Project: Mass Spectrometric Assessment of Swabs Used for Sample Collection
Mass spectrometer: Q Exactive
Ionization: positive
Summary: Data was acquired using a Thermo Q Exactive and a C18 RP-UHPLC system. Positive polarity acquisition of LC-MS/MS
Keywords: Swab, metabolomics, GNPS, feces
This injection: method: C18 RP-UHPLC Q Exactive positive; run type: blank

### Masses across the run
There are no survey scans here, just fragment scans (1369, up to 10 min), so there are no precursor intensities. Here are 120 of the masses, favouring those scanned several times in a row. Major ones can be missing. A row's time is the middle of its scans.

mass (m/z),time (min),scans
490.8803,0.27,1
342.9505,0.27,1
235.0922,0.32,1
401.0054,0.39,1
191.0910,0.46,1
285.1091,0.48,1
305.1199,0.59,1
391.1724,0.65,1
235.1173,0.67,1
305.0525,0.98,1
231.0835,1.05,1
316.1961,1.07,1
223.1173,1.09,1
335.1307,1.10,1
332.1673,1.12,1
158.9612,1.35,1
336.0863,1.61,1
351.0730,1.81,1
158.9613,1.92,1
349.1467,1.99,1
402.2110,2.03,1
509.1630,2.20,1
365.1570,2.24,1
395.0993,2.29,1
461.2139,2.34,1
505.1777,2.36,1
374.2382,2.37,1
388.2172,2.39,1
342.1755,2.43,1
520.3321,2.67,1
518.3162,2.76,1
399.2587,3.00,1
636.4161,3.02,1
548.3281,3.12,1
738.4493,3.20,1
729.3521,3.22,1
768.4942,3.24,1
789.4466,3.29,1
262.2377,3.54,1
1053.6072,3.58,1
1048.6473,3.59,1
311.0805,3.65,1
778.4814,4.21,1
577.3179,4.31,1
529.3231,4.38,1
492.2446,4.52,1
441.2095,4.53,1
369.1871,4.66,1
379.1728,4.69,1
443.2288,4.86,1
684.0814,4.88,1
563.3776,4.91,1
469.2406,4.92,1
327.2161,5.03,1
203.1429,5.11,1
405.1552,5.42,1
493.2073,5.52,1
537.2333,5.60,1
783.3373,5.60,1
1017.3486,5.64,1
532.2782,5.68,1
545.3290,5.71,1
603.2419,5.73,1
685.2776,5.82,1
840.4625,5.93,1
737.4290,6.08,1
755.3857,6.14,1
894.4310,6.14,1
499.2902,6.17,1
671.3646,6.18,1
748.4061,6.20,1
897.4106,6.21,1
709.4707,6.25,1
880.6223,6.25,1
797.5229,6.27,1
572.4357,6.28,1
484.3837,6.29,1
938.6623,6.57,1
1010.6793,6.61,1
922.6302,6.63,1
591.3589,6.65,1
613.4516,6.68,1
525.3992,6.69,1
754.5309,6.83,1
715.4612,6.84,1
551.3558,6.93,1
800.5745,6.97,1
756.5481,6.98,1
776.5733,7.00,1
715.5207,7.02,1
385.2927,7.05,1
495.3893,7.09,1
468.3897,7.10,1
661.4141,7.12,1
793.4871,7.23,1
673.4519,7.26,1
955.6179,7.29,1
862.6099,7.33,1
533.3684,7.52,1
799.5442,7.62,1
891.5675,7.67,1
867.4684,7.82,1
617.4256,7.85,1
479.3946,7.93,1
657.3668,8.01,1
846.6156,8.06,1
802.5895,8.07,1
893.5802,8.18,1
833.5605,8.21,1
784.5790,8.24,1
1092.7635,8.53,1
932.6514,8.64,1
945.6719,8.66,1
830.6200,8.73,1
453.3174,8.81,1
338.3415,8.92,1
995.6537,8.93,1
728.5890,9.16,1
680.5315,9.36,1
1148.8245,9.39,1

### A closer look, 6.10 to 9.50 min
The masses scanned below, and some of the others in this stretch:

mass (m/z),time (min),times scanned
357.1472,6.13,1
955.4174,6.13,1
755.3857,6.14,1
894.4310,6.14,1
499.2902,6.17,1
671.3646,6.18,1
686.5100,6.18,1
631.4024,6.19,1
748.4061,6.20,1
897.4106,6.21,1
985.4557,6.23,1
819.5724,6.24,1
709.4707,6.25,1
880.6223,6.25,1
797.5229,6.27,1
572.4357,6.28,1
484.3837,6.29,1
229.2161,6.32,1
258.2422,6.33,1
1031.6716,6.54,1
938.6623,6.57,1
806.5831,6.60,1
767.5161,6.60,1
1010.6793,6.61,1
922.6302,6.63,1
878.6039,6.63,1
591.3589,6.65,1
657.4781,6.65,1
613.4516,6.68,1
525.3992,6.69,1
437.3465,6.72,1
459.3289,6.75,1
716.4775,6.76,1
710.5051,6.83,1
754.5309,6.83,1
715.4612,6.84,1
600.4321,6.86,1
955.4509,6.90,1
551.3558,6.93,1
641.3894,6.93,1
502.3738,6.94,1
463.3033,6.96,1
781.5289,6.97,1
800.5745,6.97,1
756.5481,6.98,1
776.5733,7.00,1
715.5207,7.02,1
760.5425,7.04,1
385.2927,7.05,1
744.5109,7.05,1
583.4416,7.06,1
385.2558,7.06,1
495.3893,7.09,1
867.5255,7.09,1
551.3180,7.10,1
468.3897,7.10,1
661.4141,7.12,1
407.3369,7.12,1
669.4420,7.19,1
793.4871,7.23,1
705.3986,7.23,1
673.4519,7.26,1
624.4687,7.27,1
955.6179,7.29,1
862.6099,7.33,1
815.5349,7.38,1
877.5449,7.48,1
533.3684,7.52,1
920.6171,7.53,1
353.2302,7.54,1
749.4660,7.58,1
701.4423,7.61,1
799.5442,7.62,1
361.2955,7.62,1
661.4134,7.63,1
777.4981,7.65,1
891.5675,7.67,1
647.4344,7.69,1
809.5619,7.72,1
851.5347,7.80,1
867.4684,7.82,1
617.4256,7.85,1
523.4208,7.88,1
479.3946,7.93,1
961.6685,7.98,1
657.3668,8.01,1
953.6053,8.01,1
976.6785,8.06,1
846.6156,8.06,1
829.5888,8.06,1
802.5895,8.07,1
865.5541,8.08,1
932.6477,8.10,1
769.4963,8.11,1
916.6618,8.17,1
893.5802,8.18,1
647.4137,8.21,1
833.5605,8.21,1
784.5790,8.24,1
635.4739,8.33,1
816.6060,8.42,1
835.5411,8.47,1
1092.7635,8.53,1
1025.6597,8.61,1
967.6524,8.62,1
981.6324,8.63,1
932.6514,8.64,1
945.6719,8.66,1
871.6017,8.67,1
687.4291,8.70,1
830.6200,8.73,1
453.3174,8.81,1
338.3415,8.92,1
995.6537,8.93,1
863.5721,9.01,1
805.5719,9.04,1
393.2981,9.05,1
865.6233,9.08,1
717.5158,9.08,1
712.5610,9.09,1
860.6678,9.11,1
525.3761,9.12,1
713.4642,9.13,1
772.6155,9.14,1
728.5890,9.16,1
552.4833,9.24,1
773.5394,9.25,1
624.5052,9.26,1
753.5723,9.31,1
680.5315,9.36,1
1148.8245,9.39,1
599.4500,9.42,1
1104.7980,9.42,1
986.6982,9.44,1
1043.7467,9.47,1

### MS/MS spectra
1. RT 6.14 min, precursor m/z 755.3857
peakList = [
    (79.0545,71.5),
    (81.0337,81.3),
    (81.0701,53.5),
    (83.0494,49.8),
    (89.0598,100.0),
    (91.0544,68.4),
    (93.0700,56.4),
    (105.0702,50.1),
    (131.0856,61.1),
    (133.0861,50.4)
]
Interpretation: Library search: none. Ranked ion formulas (unconfirmed): C38H59O15+ 0.45. Low-mass fragments fit 131.0856 C10H11+, 105.0702 C8H9+, 93.0700 C7H9+, 91.0544 C7H7+, 89.0598 C4H9O2+, 81.0701 C6H9+, 79.0545 C6H7+. Often a marker: 91.0544 (benzyl or tropylium), 89.0598 (polyethylene glycol unit); isomers are possible.

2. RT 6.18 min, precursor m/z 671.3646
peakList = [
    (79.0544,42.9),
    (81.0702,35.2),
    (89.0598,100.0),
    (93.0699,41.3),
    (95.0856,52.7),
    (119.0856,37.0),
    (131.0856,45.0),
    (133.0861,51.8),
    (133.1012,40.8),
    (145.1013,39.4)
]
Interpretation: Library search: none. Ranked ion formulas (unconfirmed): C34H55O13+ 0.37. Low-mass fragments fit 145.1013 C11H13+, 131.0856 C10H11+, 119.0856 C9H11+, 95.0856 C7H11+, 93.0699 C7H9+, 89.0598 C4H9O2+, 81.0702 C6H9+, 79.0544 C6H7+. Often a marker: 89.0598 (polyethylene glycol unit); isomers are possible.

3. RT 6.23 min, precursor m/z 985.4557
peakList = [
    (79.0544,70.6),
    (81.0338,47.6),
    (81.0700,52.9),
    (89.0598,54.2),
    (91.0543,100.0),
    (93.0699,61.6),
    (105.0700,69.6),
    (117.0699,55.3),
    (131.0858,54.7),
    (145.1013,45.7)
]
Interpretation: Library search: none. No confident formula. Low-mass fragments fit 145.1013 C11H13+, 131.0858 C10H11+, 117.0699 C9H9+, 105.0700 C8H9+, 93.0699 C7H9+, 91.0543 C7H7+, 89.0598 C4H9O2+, 81.0700 C6H9+, 81.0338 C5H5O+, 79.0544 C6H7+. Often a marker: 91.0543 (benzyl or tropylium), 89.0598 (polyethylene glycol unit); isomers are possible.

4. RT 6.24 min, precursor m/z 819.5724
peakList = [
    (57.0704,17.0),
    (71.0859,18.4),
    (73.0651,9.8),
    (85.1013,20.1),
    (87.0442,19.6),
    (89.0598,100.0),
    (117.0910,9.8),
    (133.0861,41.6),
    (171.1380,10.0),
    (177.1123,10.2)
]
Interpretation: C40H83O16+; most likely C40H82O16 as [M+H]+. No structure assigned.
Peak formulas, by exact mass:
  57.0704 C4H9+
  71.0859 C5H11+
  73.0651 C4H9O+
  85.1013 C6H13+
  87.0442 C4H7O2+
  89.0598 C4H9O2+
  117.0910 C6H13O2+
  171.1380 C10H19O2+
Structure candidates for C40H82O16 [M+H]+, most likely first:
  CCCCCCCCCCOCCOCCOCCOCCOCCOCCOCCOCCOCCOCCOCCOCCOCCOCCOCCO 45%
  something else 55%

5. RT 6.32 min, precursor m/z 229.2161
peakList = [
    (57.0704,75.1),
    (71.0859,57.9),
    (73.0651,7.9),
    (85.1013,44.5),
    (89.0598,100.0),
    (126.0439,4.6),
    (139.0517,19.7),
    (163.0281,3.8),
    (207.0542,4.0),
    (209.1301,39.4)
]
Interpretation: C14H29O2+; most likely C14H28O2 as [M+H]+. No structure assigned.
Peak formulas, by exact mass:
  57.0704 C4H9+ (loss of C10H20O2)
  71.0859 C5H11+ (loss of C9H18O2)
  73.0651 C4H9O+ (loss of C10H20O)
  85.1013 C6H13+ (loss of C8H16O2)

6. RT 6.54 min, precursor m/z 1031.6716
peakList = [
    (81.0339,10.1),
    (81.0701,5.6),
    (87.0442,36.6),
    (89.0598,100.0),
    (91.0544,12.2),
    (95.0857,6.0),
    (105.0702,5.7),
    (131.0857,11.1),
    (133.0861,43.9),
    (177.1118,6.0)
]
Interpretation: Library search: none. No confident formula. Low-mass fragments fit 131.0857 C10H11+, 105.0702 C8H9+, 95.0857 C7H11+, 91.0544 C7H7+, 89.0598 C4H9O2+, 87.0442 C4H7O2+, 81.0701 C6H9+, 81.0339 C5H5O+. Often a marker: 89.0598 (polyethylene glycol unit); isomers are possible.

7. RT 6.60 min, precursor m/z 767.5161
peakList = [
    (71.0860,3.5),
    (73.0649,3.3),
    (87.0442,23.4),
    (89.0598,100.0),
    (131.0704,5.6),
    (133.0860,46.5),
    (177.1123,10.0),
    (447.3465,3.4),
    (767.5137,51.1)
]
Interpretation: Best ion formula, uncertain: C37H76NaO14+. Another ion of the same compound would help confirm this.
Peak formulas, by exact mass:
  87.0442 C4H7O2+
  89.0598 C4H9O2+
  131.0704 C6H11O3+
  767.5137 C37H76NaO14+ (precursor)

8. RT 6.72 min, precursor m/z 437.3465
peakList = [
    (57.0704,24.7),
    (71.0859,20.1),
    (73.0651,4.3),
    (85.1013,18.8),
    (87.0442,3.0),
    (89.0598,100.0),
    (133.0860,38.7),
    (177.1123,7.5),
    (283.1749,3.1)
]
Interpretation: Tentatively CCCCCCCCCCCOCCOCCOCCOCCOCCOCCO or a related isomer (C23H48O7, [M+H]+). Likely class: Organooxygen compounds.
Peak formulas, by exact mass:
  57.0704 C4H9+
  71.0859 C5H11+
  73.0651 C4H9O+
  85.1013 C6H13+
  89.0598 C4H9O2+

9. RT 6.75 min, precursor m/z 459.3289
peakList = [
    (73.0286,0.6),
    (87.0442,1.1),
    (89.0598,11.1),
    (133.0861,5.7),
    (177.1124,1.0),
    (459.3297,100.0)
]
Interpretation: Appears at about the same time as scan 8, and the two masses fit one molecule, C23H48O7, as [M+H]+ there and [M+Na]+ here. Tentatively CCCCCCCCCCCOCCOCCOCCOCCOCCOCCO or a related isomer (C23H48O7, [M+Na]+). Likely class: Organooxygen compounds. Another ion of the same compound would help confirm this.
Peak formulas, by exact mass:
  73.0286 C3H5O2+
  87.0442 C4H7O2+
  89.0598 C4H9O2+
  459.3297 C23H48NaO7+ (precursor)

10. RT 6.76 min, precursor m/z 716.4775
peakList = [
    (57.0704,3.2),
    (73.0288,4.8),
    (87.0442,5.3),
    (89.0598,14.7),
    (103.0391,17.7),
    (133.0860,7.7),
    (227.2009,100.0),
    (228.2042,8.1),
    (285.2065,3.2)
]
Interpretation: Tentatively CCCCCCCCCCCC(=O)OCCOCCOCCOCCOCCOCCOCCOCCOCCOCCOCC(=O)O or a related isomer (C34H66O14, [M+NH4]+). Likely class: Carboxylic acids and derivatives.
Peak formulas, by exact mass:
  73.0288 C3H5O2+
  87.0442 C4H7O2+
  89.0598 C4H9O2+
  103.0391 C4H7O3+
  227.2009 C14H27O2+

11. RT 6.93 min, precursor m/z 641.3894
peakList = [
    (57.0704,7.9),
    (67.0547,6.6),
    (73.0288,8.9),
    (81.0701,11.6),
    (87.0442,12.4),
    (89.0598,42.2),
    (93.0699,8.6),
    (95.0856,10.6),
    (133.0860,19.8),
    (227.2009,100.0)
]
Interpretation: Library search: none. Ranked ion formulas (unconfirmed): C34H57O11+ 0.48. Low-mass fragments fit 95.0856 C7H11+, 93.0699 C7H9+, 89.0598 C4H9O2+, 87.0442 C4H7O2+, 81.0701 C6H9+, 73.0288 C3H5O2+, 67.0547 C5H7+, 57.0704 C4H9+. Often a marker: 89.0598 (polyethylene glycol unit); isomers are possible.

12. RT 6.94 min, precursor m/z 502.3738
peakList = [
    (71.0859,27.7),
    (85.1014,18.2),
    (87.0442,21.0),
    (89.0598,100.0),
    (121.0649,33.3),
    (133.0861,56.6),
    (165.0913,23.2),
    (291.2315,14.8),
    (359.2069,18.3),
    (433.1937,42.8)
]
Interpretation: C27H52NO7+; most likely C27H48O7 as [M+NH4]+. No structure assigned. Likely class: Benzene and substituted derivatives.
Peak formulas, by exact mass:
  71.0859 C5H11+
  85.1014 C6H13+
  87.0442 C4H7O2+
  121.0649 C8H9O+
  165.0913 C10H13O2+
  359.2069 C18H31O7+ (loss of C9H21N)
Structure candidates for C27H48O7 [M+NH4]+, most likely first:
  CCCCCCC(C)(C)c1ccc(OCCOCCOCCOCCOCCOCCO)cc1 21%
  CCCCCCCCCc1ccc(OCCOCCOCCOCCOCCOCCO)cc1 14%
  something else 65%

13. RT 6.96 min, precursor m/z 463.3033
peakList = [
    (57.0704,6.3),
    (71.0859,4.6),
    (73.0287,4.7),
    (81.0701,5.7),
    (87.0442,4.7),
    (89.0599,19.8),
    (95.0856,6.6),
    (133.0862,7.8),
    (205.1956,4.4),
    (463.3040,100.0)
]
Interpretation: Best ion formula, uncertain: C25H44NaO6+.
Peak formulas, by exact mass:
  57.0704 C4H9+
  71.0859 C5H11+
  73.0287 C3H5O2+
  81.0701 C6H9+
  87.0442 C4H7O2+
  95.0856 C7H11+
  205.1956 C15H25+
  463.3040 C25H44NaO6+ (precursor)
Structure candidates for C25H44O6 [M+Na]+, most likely first:
  CCCCCCC(C)(C)c1ccc(OCCOCCOCCOCCOCCO)cc1 38%
  something else 62%

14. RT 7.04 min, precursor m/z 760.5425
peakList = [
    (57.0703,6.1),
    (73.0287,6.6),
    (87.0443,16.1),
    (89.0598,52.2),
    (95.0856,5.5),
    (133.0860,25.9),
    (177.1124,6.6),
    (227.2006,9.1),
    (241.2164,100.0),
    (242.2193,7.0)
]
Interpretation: Best ion formula, uncertain: C37H78NO14+.
Peak formulas, by exact mass:
  57.0703 C4H9+
  73.0287 C3H5O2+
  87.0443 C4H7O2+
  89.0598 C4H9O2+
  95.0856 C7H11+
  227.2006 C14H27O2+
  241.2164 C15H29O2+

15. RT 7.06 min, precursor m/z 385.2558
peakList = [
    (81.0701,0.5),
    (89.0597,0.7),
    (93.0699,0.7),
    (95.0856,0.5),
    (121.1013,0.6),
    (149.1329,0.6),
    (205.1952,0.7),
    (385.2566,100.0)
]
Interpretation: Best ion formula, uncertain: C21H37O6+. A better scan would help confirm this.
Peak formulas, by exact mass:
  81.0701 C6H9+
  93.0699 C7H9+
  95.0856 C7H11+
  121.1013 C9H13+
  149.1329 C11H17+
  205.1952 C15H25+ (loss of C6H12O6)
  385.2566 C21H37O6+ (precursor)

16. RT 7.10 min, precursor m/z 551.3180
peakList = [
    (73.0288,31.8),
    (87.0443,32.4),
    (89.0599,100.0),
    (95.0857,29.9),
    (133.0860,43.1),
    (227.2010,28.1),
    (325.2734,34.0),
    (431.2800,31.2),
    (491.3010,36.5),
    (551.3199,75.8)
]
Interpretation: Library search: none. Ranked ion formulas (unconfirmed): C30H47O9+ 0.19. Low-mass fragments fit 95.0857 C7H11+, 89.0599 C4H9O2+, 87.0443 C4H7O2+, 73.0288 C3H5O2+. Often a marker: 89.0599 (polyethylene glycol unit); isomers are possible.

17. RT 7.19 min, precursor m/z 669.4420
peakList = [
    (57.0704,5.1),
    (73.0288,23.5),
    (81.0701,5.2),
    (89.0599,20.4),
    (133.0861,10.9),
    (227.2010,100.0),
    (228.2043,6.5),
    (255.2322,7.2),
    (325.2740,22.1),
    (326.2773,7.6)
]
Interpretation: Best ion formula, uncertain: C33H65O13+. Another ion of the same compound would help confirm this.
Peak formulas, by exact mass:
  57.0704 C4H9+
  73.0288 C3H5O2+
  81.0701 C6H9+
  89.0599 C4H9O2+
  227.2010 C14H27O2+
  255.2322 C16H31O2+
  325.2740 C20H37O3+

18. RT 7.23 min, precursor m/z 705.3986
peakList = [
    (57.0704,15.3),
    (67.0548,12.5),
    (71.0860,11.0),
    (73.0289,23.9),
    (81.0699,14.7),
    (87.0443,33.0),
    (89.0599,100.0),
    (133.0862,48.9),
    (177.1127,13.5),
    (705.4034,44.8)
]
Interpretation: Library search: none. Ranked ion formulas (unconfirmed): C42H57O9+ 0.50. Low-mass fragments fit 89.0599 C4H9O2+, 87.0443 C4H7O2+, 81.0699 C6H9+, 73.0289 C3H5O2+, 71.0860 C5H11+, 67.0548 C5H7+, 57.0704 C4H9+. Often a marker: 89.0599 (polyethylene glycol unit); isomers are possible.

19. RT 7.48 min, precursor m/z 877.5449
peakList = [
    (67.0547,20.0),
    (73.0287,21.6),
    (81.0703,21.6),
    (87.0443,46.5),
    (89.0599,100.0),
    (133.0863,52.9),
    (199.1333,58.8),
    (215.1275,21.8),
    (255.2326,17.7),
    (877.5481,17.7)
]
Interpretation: Best ion formula, uncertain: C43H82NaO16+. Another ion of the same compound would help confirm this.
Peak formulas, by exact mass:
  67.0547 C5H7+
  73.0287 C3H5O2+
  81.0703 C6H9+
  87.0443 C4H7O2+
  89.0599 C4H9O2+
  199.1333 C11H19O3+
  215.1275 C11H19O4+
  255.2326 C16H31O2+
  877.5481 C43H82NaO16+ (precursor)

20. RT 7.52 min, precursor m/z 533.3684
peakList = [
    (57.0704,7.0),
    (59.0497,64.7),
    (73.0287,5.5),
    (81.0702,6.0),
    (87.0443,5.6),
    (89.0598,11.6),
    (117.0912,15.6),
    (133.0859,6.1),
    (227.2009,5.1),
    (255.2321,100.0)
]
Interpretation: Best ion formula, uncertain: C28H53O9+. Another ion of the same compound would help confirm this.
Peak formulas, by exact mass:
  57.0704 C4H9+
  59.0497 C3H7O+
  73.0287 C3H5O2+
  81.0702 C6H9+
  87.0443 C4H7O2+
  89.0598 C4H9O2+
  117.0912 C6H13O2+
  227.2009 C14H27O2+
  255.2321 C16H31O2+

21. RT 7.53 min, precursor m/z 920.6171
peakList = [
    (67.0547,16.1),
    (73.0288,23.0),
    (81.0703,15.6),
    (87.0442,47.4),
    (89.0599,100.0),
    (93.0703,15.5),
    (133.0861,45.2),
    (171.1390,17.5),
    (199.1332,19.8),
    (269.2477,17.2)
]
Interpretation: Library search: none. No confident formula. Low-mass fragments fit 171.1390 C10H19O2+, 93.0703 C7H9+, 89.0599 C4H9O2+, 87.0442 C4H7O2+, 81.0703 C6H9+, 73.0288 C3H5O2+, 67.0547 C5H7+. Often a marker: 89.0599 (polyethylene glycol unit); isomers are possible.

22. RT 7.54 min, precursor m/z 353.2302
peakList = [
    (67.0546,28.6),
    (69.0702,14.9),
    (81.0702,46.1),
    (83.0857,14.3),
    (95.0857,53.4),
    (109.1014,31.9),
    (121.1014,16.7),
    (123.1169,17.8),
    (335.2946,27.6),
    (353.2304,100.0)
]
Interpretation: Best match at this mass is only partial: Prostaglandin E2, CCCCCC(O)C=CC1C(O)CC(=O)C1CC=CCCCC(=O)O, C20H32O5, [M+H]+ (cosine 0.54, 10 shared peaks). Ranked ion formulas (unconfirmed): C20H33O5+ 0.24. Low-mass fragments fit 123.1169 C9H15+, 121.1014 C9H13+, 109.1014 C8H13+, 95.0857 C7H11+, 83.0857 C6H11+, 81.0702 C6H9+, 69.0702 C5H9+, 67.0546 C5H7+.

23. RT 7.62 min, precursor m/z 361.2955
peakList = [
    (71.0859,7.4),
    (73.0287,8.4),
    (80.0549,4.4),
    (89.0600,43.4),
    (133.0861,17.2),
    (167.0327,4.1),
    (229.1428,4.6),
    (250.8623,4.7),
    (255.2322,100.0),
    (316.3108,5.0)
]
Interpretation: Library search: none. Ranked ion formulas (unconfirmed): C20H41O5+ 0.71. Top candidate: [M+H]+ of C20H40O5. Under C20H41O5+: fragment formulas: 255.2322 C16H31O2+, 73.0287 C3H5O2+, 71.0859 C5H11+.

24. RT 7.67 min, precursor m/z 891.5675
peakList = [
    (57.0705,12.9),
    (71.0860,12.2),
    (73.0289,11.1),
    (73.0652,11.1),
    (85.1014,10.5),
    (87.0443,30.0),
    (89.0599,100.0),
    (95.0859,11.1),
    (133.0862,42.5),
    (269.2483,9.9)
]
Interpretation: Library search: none. No confident formula. Low-mass fragments fit 95.0859 C7H11+, 89.0599 C4H9O2+, 87.0443 C4H7O2+, 85.1014 C6H13+, 73.0652 C4H9O+, 73.0289 C3H5O2+, 71.0860 C5H11+, 57.0705 C4H9+. Often a marker: 89.0599 (polyethylene glycol unit); isomers are possible.

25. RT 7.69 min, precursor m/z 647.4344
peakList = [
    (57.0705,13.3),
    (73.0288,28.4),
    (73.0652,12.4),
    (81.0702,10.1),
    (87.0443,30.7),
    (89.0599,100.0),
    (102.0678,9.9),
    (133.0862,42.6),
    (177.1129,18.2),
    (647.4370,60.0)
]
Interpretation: Best ion formula, uncertain: C34H63O11+.
Peak formulas, by exact mass:
  57.0705 C4H9+
  73.0288 C3H5O2+
  73.0652 C4H9O+
  81.0702 C6H9+
  87.0443 C4H7O2+
  89.0599 C4H9O2+
  647.4370 C34H63O11+ (precursor)

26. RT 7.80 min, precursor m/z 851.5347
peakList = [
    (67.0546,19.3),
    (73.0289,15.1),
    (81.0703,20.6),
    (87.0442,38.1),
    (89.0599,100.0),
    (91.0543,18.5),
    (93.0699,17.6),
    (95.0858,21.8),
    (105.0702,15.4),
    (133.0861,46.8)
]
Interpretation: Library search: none. No confident formula. Low-mass fragments fit 105.0702 C8H9+, 95.0858 C7H11+, 93.0699 C7H9+, 91.0543 C7H7+, 89.0599 C4H9O2+, 87.0442 C4H7O2+, 81.0703 C6H9+, 73.0289 C3H5O2+, 67.0546 C5H7+. Often a marker: 91.0543 (benzyl or tropylium), 89.0599 (polyethylene glycol unit); isomers are possible.

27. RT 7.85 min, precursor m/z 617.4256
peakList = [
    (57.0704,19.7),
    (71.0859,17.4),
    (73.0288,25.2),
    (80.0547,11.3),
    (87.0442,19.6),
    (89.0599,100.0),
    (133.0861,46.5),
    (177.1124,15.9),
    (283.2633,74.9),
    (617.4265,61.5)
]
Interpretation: Best ion formula, uncertain: C31H62NaO10+. Another ion of the same compound would help confirm this.
Peak formulas, by exact mass:
  57.0704 C4H9+
  71.0859 C5H11+
  73.0288 C3H5O2+
  87.0442 C4H7O2+
  89.0599 C4H9O2+
  283.2633 C18H35O2+
  617.4265 C31H62NaO10+ (precursor)

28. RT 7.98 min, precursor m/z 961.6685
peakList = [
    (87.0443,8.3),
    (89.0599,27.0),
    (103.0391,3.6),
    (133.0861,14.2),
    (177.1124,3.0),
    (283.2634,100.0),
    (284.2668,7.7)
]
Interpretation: Best ion formula, uncertain: C48H97O18+. Another ion of the same compound would help confirm this.
Peak formulas, by exact mass:
  87.0443 C4H7O2+
  89.0599 C4H9O2+
  283.2634 C18H35O2+

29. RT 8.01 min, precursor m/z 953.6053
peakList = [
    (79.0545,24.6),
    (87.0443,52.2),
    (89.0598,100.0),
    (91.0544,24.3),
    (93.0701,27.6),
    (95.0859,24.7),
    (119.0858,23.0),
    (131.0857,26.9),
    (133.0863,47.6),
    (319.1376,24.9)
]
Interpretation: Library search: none. No confident formula. Low-mass fragments fit 131.0857 C10H11+, 119.0858 C9H11+, 95.0859 C7H11+, 93.0701 C7H9+, 91.0544 C7H7+, 89.0598 C4H9O2+, 87.0443 C4H7O2+, 79.0545 C6H7+. Often a marker: 91.0544 (benzyl or tropylium), 89.0598 (polyethylene glycol unit); isomers are possible.

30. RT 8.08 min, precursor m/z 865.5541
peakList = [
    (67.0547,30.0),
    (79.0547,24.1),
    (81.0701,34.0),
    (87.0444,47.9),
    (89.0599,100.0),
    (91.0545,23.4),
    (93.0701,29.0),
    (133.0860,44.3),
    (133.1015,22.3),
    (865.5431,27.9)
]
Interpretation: C42H82NaO16+; most likely C42H82O16 as [M+Na]+. No structure assigned. Likely class: Carboxylic acids and derivatives. Another ion of the same compound would help confirm this.
Peak formulas, by exact mass:
  67.0547 C5H7+
  79.0547 C6H7+
  81.0701 C6H9+
  87.0444 C4H7O2+
  89.0599 C4H9O2+
  91.0545 C7H7+
  93.0701 C7H9+
  865.5431 C42H82NaO16+ (precursor)

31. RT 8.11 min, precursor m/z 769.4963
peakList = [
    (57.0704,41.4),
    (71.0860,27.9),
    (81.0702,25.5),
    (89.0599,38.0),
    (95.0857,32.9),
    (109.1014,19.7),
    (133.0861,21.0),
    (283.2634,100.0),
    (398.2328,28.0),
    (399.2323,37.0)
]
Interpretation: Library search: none. No confident formula. Low-mass fragments fit 109.1014 C8H13+, 95.0857 C7H11+, 89.0599 C4H9O2+, 81.0702 C6H9+, 71.0860 C5H11+, 57.0704 C4H9+. Often a marker: 89.0599 (polyethylene glycol unit); isomers are possible.

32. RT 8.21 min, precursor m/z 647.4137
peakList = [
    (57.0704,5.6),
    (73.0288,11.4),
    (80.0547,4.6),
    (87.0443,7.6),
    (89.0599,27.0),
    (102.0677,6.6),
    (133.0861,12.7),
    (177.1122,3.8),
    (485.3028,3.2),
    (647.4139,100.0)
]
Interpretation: Tentatively CCCCCCCCCCCCCCCC(=O)OCCOCCOCCOCCOCCOCCOCCOCCO or a related isomer (C32H64O10, [M+K]+). Another ion of the same compound would help confirm this.
Peak formulas, by exact mass:
  57.0704 C4H9+
  73.0288 C3H5O2+
  87.0443 C4H7O2+
  89.0599 C4H9O2+
  647.4139 C32H64KO10+ (precursor)

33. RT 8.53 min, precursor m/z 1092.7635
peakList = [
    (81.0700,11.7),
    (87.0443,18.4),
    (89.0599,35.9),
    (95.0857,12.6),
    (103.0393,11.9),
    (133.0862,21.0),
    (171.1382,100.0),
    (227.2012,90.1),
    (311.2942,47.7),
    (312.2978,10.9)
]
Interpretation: Best ion formula, uncertain: C54H110NO20+.
Peak formulas, by exact mass:
  81.0700 C6H9+
  87.0443 C4H7O2+
  89.0599 C4H9O2+
  95.0857 C7H11+
  103.0393 C4H7O3+
  171.1382 C10H19O2+
  227.2012 C14H27O2+
  311.2942 C20H39O2+
Structure candidates for C54H106O20 [M+NH4]+, most likely first:
  CCCCCCCCCCCC(=O)OCCOCCOCCOCCOCCOCCOCCOCCOCCOCCOCCOCCOCCOCCOCCOCCOCCOC(=O)CCCCCCC (in silico) 14%
  CCCCCCCCCCCC(=O)OCCOCCOCCOCCOCCOCCOCCOCCOCCOCCOCCOCCOCCOCCOCCOCCOCCOC(=O)C(CC)CCCC (in silico) 3%
  something else 83%

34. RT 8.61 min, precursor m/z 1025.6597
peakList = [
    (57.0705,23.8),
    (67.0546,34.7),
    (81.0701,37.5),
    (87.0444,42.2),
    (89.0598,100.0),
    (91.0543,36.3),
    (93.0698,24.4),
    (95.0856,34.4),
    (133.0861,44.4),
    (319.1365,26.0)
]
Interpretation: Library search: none. No confident formula. Low-mass fragments fit 95.0856 C7H11+, 93.0698 C7H9+, 91.0543 C7H7+, 89.0598 C4H9O2+, 87.0444 C4H7O2+, 81.0701 C6H9+, 67.0546 C5H7+, 57.0705 C4H9+. Often a marker: 91.0543 (benzyl or tropylium), 89.0598 (polyethylene glycol unit); isomers are possible.

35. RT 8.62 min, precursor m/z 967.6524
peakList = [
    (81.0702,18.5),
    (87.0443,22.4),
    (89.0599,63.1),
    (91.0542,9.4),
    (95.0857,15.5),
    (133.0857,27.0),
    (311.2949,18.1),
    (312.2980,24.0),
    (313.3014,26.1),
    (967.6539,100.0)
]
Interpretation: C48H96NaO17+; most likely C48H96O17 as [M+Na]+. No structure assigned. Another ion of the same compound would help confirm this.
Peak formulas, by exact mass:
  81.0702 C6H9+
  87.0443 C4H7O2+
  89.0599 C4H9O2+
  91.0542 C7H7+
  95.0857 C7H11+
  311.2949 C20H39O2+
  967.6539 C48H96NaO17+ (precursor)

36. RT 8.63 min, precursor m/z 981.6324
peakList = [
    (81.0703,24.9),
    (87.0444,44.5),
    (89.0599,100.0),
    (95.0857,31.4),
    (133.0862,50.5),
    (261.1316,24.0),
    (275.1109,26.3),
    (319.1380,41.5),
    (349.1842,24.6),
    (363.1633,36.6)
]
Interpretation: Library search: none. No confident formula. Low-mass fragments fit 95.0857 C7H11+, 89.0599 C4H9O2+, 87.0444 C4H7O2+, 81.0703 C6H9+. Often a marker: 89.0599 (polyethylene glycol unit); isomers are possible.

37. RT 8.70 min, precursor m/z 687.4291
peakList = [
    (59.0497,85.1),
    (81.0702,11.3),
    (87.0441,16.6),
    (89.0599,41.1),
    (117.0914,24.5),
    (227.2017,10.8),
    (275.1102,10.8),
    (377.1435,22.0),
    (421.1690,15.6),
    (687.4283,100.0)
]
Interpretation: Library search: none. No confident formula. Low-mass fragments fit 117.0914 C6H13O2+, 89.0599 C4H9O2+, 87.0441 C4H7O2+, 81.0702 C6H9+, 59.0497 C3H7O+. Often a marker: 89.0599 (polyethylene glycol unit); isomers are possible.

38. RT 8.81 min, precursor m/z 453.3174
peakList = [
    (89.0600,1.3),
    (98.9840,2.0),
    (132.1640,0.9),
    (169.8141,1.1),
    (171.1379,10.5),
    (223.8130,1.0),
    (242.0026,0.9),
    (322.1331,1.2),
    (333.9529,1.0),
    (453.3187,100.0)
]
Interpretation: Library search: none. No confident formula. Low-mass fragments fit 89.0600 C4H9O2+.

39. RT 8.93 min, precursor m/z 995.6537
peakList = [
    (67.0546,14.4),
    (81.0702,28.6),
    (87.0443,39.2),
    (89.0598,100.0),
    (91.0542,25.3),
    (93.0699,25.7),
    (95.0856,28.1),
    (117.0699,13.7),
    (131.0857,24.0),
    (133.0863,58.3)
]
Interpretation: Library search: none. No confident formula. Low-mass fragments fit 131.0857 C10H11+, 117.0699 C9H9+, 95.0856 C7H11+, 93.0699 C7H9+, 91.0542 C7H7+, 89.0598 C4H9O2+, 87.0443 C4H7O2+, 81.0702 C6H9+, 67.0546 C5H7+. Often a marker: 91.0542 (benzyl or tropylium), 89.0598 (polyethylene glycol unit); isomers are possible.

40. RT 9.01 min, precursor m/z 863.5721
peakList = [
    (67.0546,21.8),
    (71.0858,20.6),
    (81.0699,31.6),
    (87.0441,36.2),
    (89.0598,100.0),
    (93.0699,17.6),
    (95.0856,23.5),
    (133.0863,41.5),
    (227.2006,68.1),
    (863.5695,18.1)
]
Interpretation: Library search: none. No confident formula. Low-mass fragments fit 95.0856 C7H11+, 93.0699 C7H9+, 89.0598 C4H9O2+, 87.0441 C4H7O2+, 81.0699 C6H9+, 71.0858 C5H11+, 67.0546 C5H7+. Often a marker: 89.0598 (polyethylene glycol unit); isomers are possible.

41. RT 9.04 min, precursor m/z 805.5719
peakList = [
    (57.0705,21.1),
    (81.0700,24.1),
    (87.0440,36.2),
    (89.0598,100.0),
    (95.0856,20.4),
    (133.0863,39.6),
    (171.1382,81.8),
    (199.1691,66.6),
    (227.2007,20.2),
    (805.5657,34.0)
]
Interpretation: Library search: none. No confident formula. Low-mass fragments fit 95.0856 C7H11+, 89.0598 C4H9O2+, 87.0440 C4H7O2+, 81.0700 C6H9+, 57.0705 C4H9+. Often a marker: 89.0598 (polyethylene glycol unit); isomers are possible.

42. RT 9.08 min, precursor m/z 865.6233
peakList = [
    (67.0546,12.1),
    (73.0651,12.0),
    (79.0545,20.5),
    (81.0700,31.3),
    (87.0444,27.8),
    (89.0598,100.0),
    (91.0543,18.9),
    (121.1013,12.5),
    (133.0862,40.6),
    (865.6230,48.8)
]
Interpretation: C44H90NaO14+; most likely C44H90O14 as [M+Na]+. No structure assigned. Likely class: Organooxygen compounds. Another ion of the same compound would help confirm this.
Peak formulas, by exact mass:
  67.0546 C5H7+
  73.0651 C4H9O+
  79.0545 C6H7+
  81.0700 C6H9+
  87.0444 C4H7O2+
  89.0598 C4H9O2+
  91.0543 C7H7+
  121.1013 C9H13+
  865.6230 C44H90NaO14+ (precursor)

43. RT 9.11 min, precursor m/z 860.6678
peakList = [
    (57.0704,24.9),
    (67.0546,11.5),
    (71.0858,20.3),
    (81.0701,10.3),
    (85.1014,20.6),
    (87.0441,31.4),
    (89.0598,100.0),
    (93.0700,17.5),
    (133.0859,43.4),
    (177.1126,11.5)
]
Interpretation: Appears at about the same time as scan 42, and the two masses fit one molecule, C44H90O14, as [M+Na]+ there and [M+NH4]+ here. So this ion is probably C44H94NO14+.
Peak formulas, by exact mass:
  57.0704 C4H9+
  67.0546 C5H7+
  71.0858 C5H11+
  81.0701 C6H9+
  85.1014 C6H13+
  87.0441 C4H7O2+
  89.0598 C4H9O2+
  93.0700 C7H9+
Structure candidates for C44H90O14 [M+NH4]+, most likely first:
  CCCCCCCCCCCCCCCCCCOCCOCCOCCOCCOCCOCCOCCOCCOCCOCCOCCOCCOCCO 29%
  something else 71%

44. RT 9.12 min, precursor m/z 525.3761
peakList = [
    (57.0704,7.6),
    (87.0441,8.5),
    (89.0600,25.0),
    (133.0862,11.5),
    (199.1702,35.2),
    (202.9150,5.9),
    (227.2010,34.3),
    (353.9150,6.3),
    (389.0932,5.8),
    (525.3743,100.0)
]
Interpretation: Tentatively CCCCCCCCCCCC(=O)OCCOCCOCCOCCOC(=O)CCCCCCC or a related isomer (C28H54O7, [M+Na]+). Another ion of the same compound would help confirm this.
Peak formulas, by exact mass:
  57.0704 C4H9+
  87.0441 C4H7O2+
  199.1702 C12H23O2+
  227.2010 C14H27O2+
  525.3743 C28H54NaO7+ (precursor)

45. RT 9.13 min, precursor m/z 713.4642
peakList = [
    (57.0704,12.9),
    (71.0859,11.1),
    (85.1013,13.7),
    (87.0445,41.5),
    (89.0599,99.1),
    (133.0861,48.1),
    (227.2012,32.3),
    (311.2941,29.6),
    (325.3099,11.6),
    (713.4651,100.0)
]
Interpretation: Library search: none. Ranked ion formulas (unconfirmed): C39H69O9S+ 0.39; C42H65O9+ 0.15. Low-mass fragments fit 89.0599 C4H9O2+, 87.0445 C4H7O2+, 85.1013 C6H13+, 71.0859 C5H11+, 57.0704 C4H9+. Often a marker: 89.0599 (polyethylene glycol unit); isomers are possible.

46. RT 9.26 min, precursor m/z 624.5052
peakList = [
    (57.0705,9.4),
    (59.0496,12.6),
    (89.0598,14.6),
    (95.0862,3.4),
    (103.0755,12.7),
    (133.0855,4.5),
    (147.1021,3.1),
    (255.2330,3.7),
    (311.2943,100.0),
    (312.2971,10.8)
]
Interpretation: Tentatively CCCCCCCCCCCCCCCCCC(=O)OCCOCCOCCOCCOCCOCCOCCOC or a related isomer (C33H66O9, [M+NH4]+). Likely class: Fatty Acyls.
Peak formulas, by exact mass:
  57.0705 C4H9+
  59.0496 C3H7O+
  103.0755 C5H11O2+
  311.2943 C20H39O2+

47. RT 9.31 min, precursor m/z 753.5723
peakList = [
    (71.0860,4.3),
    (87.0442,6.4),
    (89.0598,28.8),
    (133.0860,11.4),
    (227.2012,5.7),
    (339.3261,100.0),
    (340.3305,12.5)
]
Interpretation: Best ion formula, uncertain: C40H81O12+.
Peak formulas, by exact mass:
  71.0860 C5H11+
  87.0442 C4H7O2+
  89.0598 C4H9O2+
  227.2012 C14H27O2+
  339.3261 C22H43O2+
Structure candidates for C40H80O12 [M+H]+, most likely first:
  CCCCCCCCCCCCCCCCCCCC(=O)OCCOCCOCCOCCOCCOCCOCCOCCOCCOCCO (in silico) 20%
  something else 80%

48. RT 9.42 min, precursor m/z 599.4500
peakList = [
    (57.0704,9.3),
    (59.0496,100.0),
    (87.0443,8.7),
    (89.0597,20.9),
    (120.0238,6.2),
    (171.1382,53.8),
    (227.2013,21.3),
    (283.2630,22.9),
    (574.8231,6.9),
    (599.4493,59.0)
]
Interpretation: Best ion formula, uncertain: C32H64NaO8+. Another ion of the same compound would help confirm this.
Peak formulas, by exact mass:
  57.0704 C4H9+
  59.0496 C3H7O+
  87.0443 C4H7O2+
  171.1382 C10H19O2+
  227.2013 C14H27O2+
  283.2630 C18H35O2+
  599.4493 C32H64NaO8+ (precursor)

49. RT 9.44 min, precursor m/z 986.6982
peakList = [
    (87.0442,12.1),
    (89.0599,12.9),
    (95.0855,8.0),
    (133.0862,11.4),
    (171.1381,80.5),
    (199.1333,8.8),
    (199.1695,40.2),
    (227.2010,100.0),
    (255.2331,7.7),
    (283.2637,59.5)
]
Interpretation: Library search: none. No confident formula. Low-mass fragments fit 95.0855 C7H11+, 89.0599 C4H9O2+, 87.0442 C4H7O2+.

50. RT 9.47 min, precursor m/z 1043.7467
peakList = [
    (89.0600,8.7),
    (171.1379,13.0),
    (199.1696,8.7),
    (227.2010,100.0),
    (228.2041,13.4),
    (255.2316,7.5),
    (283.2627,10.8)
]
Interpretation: Best ion formula, uncertain: C54H107O18+. Another ion of the same compound would help confirm this.
Peak formulas, by exact mass:
  89.0600 C4H9O2+
  171.1379 C10H19O2+
  199.1696 C12H23O2+
  227.2010 C14H27O2+
  255.2316 C16H31O2+
  283.2627 C18H35O2+

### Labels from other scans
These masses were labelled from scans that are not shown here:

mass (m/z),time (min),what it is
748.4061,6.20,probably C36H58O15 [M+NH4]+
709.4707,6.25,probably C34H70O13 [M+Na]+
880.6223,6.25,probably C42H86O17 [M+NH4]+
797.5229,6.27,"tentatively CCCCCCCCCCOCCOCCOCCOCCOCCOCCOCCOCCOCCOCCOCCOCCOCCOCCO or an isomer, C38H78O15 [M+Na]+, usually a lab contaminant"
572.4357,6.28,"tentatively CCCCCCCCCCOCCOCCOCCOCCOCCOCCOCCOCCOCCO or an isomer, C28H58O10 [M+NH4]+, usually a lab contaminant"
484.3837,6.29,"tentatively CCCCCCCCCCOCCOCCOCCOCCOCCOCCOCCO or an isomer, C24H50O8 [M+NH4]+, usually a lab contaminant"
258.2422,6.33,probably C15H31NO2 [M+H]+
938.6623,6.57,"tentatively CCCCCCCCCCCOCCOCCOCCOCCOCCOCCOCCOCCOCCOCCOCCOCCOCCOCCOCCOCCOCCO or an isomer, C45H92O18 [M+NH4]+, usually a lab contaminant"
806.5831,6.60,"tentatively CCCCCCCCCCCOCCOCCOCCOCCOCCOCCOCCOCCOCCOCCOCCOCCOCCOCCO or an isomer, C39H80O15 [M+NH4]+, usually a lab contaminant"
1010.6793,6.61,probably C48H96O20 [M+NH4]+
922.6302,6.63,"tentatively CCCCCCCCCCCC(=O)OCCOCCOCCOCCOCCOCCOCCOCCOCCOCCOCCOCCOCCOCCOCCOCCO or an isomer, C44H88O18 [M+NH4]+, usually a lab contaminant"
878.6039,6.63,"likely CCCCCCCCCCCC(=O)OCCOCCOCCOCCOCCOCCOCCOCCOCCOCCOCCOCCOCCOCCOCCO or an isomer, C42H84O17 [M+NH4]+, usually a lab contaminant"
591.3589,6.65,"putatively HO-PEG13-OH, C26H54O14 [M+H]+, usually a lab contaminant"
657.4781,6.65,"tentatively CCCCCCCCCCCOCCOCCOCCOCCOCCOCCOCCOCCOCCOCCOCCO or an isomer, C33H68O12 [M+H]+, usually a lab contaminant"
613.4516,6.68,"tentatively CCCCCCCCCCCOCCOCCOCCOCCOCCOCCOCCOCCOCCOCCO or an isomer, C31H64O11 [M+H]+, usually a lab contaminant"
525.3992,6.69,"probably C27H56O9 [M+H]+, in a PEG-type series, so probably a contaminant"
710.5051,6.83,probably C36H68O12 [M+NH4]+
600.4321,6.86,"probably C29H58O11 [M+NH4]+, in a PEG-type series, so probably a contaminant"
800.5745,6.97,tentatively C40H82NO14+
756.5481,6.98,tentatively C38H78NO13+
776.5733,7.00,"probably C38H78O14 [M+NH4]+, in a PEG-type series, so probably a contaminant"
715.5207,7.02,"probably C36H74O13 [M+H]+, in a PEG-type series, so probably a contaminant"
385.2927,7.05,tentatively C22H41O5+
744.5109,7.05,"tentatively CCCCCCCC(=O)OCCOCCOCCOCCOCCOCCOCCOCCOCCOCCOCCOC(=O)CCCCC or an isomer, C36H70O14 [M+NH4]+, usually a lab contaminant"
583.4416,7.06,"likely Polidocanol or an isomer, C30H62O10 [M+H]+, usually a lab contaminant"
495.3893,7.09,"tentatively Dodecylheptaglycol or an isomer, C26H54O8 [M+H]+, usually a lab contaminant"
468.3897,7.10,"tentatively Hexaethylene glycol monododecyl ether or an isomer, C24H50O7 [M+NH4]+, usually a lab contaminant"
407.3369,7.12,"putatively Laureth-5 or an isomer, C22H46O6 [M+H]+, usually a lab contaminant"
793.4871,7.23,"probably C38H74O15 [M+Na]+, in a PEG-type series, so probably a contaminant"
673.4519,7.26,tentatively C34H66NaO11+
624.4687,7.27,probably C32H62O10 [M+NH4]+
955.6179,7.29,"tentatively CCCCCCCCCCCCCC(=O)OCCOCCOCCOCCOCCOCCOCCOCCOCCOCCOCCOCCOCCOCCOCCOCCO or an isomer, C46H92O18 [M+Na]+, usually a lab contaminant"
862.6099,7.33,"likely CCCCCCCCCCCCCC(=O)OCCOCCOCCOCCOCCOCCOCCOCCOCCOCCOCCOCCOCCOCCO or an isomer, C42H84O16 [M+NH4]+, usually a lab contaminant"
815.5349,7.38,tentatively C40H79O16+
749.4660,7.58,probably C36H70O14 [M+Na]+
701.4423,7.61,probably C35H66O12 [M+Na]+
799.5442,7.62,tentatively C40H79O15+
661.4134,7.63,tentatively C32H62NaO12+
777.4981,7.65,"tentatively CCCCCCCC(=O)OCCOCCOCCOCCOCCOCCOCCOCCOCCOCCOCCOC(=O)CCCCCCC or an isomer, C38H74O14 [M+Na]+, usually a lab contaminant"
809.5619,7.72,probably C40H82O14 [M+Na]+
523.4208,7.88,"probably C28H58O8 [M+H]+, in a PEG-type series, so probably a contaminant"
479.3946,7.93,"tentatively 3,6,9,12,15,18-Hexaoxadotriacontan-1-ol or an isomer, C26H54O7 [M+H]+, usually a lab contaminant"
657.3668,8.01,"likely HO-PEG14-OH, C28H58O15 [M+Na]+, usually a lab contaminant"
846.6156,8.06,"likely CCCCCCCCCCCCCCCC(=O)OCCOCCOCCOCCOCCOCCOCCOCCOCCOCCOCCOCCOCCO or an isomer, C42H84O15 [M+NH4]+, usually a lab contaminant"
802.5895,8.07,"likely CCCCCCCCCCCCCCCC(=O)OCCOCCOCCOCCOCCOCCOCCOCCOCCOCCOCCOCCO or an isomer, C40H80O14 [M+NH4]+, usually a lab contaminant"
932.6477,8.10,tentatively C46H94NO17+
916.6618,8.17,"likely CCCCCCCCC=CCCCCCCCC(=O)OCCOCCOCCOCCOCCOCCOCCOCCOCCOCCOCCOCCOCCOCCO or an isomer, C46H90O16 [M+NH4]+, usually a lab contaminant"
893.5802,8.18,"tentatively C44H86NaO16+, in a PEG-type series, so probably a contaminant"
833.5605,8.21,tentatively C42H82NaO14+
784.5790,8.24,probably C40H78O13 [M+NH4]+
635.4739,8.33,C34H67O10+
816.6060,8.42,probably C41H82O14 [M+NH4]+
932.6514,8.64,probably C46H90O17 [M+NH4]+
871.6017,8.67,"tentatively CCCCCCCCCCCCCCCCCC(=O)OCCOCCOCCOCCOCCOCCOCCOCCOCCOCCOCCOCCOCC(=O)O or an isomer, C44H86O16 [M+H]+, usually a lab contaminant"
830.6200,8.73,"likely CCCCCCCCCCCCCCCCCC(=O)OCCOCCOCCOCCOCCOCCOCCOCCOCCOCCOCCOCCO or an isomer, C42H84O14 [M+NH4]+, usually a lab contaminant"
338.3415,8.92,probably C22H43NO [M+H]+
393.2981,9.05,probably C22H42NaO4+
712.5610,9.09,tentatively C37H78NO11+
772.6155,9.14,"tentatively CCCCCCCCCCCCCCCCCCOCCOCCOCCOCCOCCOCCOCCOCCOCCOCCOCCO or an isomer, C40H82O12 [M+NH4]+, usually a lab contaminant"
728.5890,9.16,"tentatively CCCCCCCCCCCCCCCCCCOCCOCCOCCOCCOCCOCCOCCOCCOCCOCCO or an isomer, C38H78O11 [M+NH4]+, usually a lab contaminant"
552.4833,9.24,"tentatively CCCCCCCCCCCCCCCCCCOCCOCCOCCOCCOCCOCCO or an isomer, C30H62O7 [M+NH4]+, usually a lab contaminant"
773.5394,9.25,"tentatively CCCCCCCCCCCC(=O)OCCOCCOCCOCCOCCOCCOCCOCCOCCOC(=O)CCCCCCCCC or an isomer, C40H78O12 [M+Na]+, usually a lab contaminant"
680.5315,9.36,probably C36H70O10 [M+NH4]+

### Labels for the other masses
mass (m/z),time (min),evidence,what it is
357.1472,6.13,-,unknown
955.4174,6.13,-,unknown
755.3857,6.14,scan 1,unknown
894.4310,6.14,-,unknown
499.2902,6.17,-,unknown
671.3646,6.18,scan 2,unknown
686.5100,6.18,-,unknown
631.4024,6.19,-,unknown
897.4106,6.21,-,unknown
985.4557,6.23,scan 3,unknown
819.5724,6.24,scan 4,probably C40H82O16 [M+H]+
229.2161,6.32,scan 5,probably C14H28O2 [M+H]+
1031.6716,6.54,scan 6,unknown
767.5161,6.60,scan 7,tentatively C37H76NaO14+
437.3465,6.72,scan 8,"tentatively CCCCCCCCCCCOCCOCCOCCOCCOCCOCCO or an isomer, C23H48O7 [M+H]+, usually a lab contaminant"
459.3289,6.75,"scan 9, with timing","probably [M+Na]+ of the molecule that gives 437.3465 (tentatively CCCCCCCCCCCOCCOCCOCCOCCOCCOCCO or an isomer), usually a lab contaminant"
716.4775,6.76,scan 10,"tentatively CCCCCCCCCCCC(=O)OCCOCCOCCOCCOCCOCCOCCOCCOCCOCCOCC(=O)O or an isomer, C34H66O14 [M+NH4]+, usually a lab contaminant"
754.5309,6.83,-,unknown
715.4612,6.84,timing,probably [M+Na]+ of the molecule that gives 710.5051 (C36H68O12)
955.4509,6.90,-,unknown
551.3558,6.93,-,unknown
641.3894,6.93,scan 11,unknown
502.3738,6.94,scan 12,probably C27H48O7 [M+NH4]+
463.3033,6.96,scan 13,tentatively C25H44NaO6+
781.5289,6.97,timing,"probably [M+Na]+ of the molecule that gives 776.5733 (C38H78O14), in a PEG-type series, so probably a contaminant"
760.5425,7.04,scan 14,tentatively C37H78NO14+
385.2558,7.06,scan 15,tentatively C21H37O6+
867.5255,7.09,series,"likely a PEG-type polymer or detergent, in a series with steps of C2H4O"
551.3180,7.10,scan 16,unknown
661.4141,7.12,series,"likely a PEG-type polymer or detergent, in a series with steps of C2H4O"
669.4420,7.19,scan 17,tentatively C33H65O13+
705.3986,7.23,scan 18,unknown
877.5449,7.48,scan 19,tentatively C43H82NaO16+
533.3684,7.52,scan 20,tentatively C28H53O9+
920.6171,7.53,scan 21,unknown
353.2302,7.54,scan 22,unknown
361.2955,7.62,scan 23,unknown
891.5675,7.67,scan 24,unknown
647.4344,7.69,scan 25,tentatively C34H63O11+
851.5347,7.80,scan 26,unknown
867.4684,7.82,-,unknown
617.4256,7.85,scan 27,tentatively C31H62NaO10+
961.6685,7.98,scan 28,tentatively C48H97O18+
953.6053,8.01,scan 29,unknown
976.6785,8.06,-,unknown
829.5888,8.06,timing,"probably [M+H]+ of the molecule that gives 846.6156 (C42H84O15), usually a lab contaminant"
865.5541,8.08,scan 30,probably C42H82O16 [M+Na]+
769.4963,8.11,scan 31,unknown
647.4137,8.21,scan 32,"tentatively CCCCCCCCCCCCCCCC(=O)OCCOCCOCCOCCOCCOCCOCCOCCO or an isomer, C32H64O10 [M+K]+, usually a lab contaminant"
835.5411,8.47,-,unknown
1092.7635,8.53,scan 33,tentatively C54H110NO20+
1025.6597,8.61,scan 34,unknown
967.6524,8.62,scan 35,probably C48H96O17 [M+Na]+
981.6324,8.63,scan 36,unknown
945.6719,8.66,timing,probably [M+H]+ of the molecule that gives 967.6524 (C48H96O17)
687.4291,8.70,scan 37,unknown
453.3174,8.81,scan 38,unknown
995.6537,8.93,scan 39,unknown
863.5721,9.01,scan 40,unknown
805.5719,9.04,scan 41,unknown
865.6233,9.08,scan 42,probably C44H90O14 [M+Na]+
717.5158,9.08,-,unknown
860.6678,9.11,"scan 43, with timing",probably [M+NH4]+ of the molecule that gives 865.6233 (C44H90O14)
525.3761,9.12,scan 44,"tentatively CCCCCCCCCCCC(=O)OCCOCCOCCOCCOC(=O)CCCCCCC or an isomer, C28H54O7 [M+Na]+, usually a lab contaminant"
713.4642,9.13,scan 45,unknown
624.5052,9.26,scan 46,"tentatively CCCCCCCCCCCCCCCCCC(=O)OCCOCCOCCOCCOCCOCCOCCOC or an isomer, C33H66O9 [M+NH4]+, usually a lab contaminant"
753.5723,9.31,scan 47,tentatively C40H81O12+
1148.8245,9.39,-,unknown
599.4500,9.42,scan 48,tentatively C32H64NaO8+
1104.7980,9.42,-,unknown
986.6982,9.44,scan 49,unknown
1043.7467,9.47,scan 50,tentatively C54H107O18+

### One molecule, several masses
- At 6.72 min, 2 masses probably come from one molecule, tentatively CCCCCCCCCCCOCCOCCOCCOCCOCCOCCO or an isomer (C23H48O7), usually a lab contaminant: 437.3465 [M+H]+ and 459.3289 [M+Na]+.
- At 6.83 min, 2 masses probably come from one molecule, C36H68O12: 710.5051 [M+NH4]+ and 715.4612 [M+Na]+.
- At 7.00 min, 2 masses probably come from one molecule, C38H78O14, in a PEG-type series, so probably a contaminant: 776.5733 [M+NH4]+ and 781.5289 [M+Na]+.
- At 8.06 min, 2 masses probably come from one molecule, likely CCCCCCCCCCCCCCCC(=O)OCCOCCOCCOCCOCCOCCOCCOCCOCCOCCOCCOCCOCCO or an isomer (C42H84O15), usually a lab contaminant: 846.6156 [M+NH4]+ and 829.5888 [M+H]+.
- At 8.62 min, 2 masses probably come from one molecule, C48H96O17: 967.6524 [M+Na]+ and 945.6719 [M+H]+.
- At 9.08 min, 2 masses probably come from one molecule, C44H90O14: 865.6233 [M+Na]+ and 860.6678 [M+NH4]+.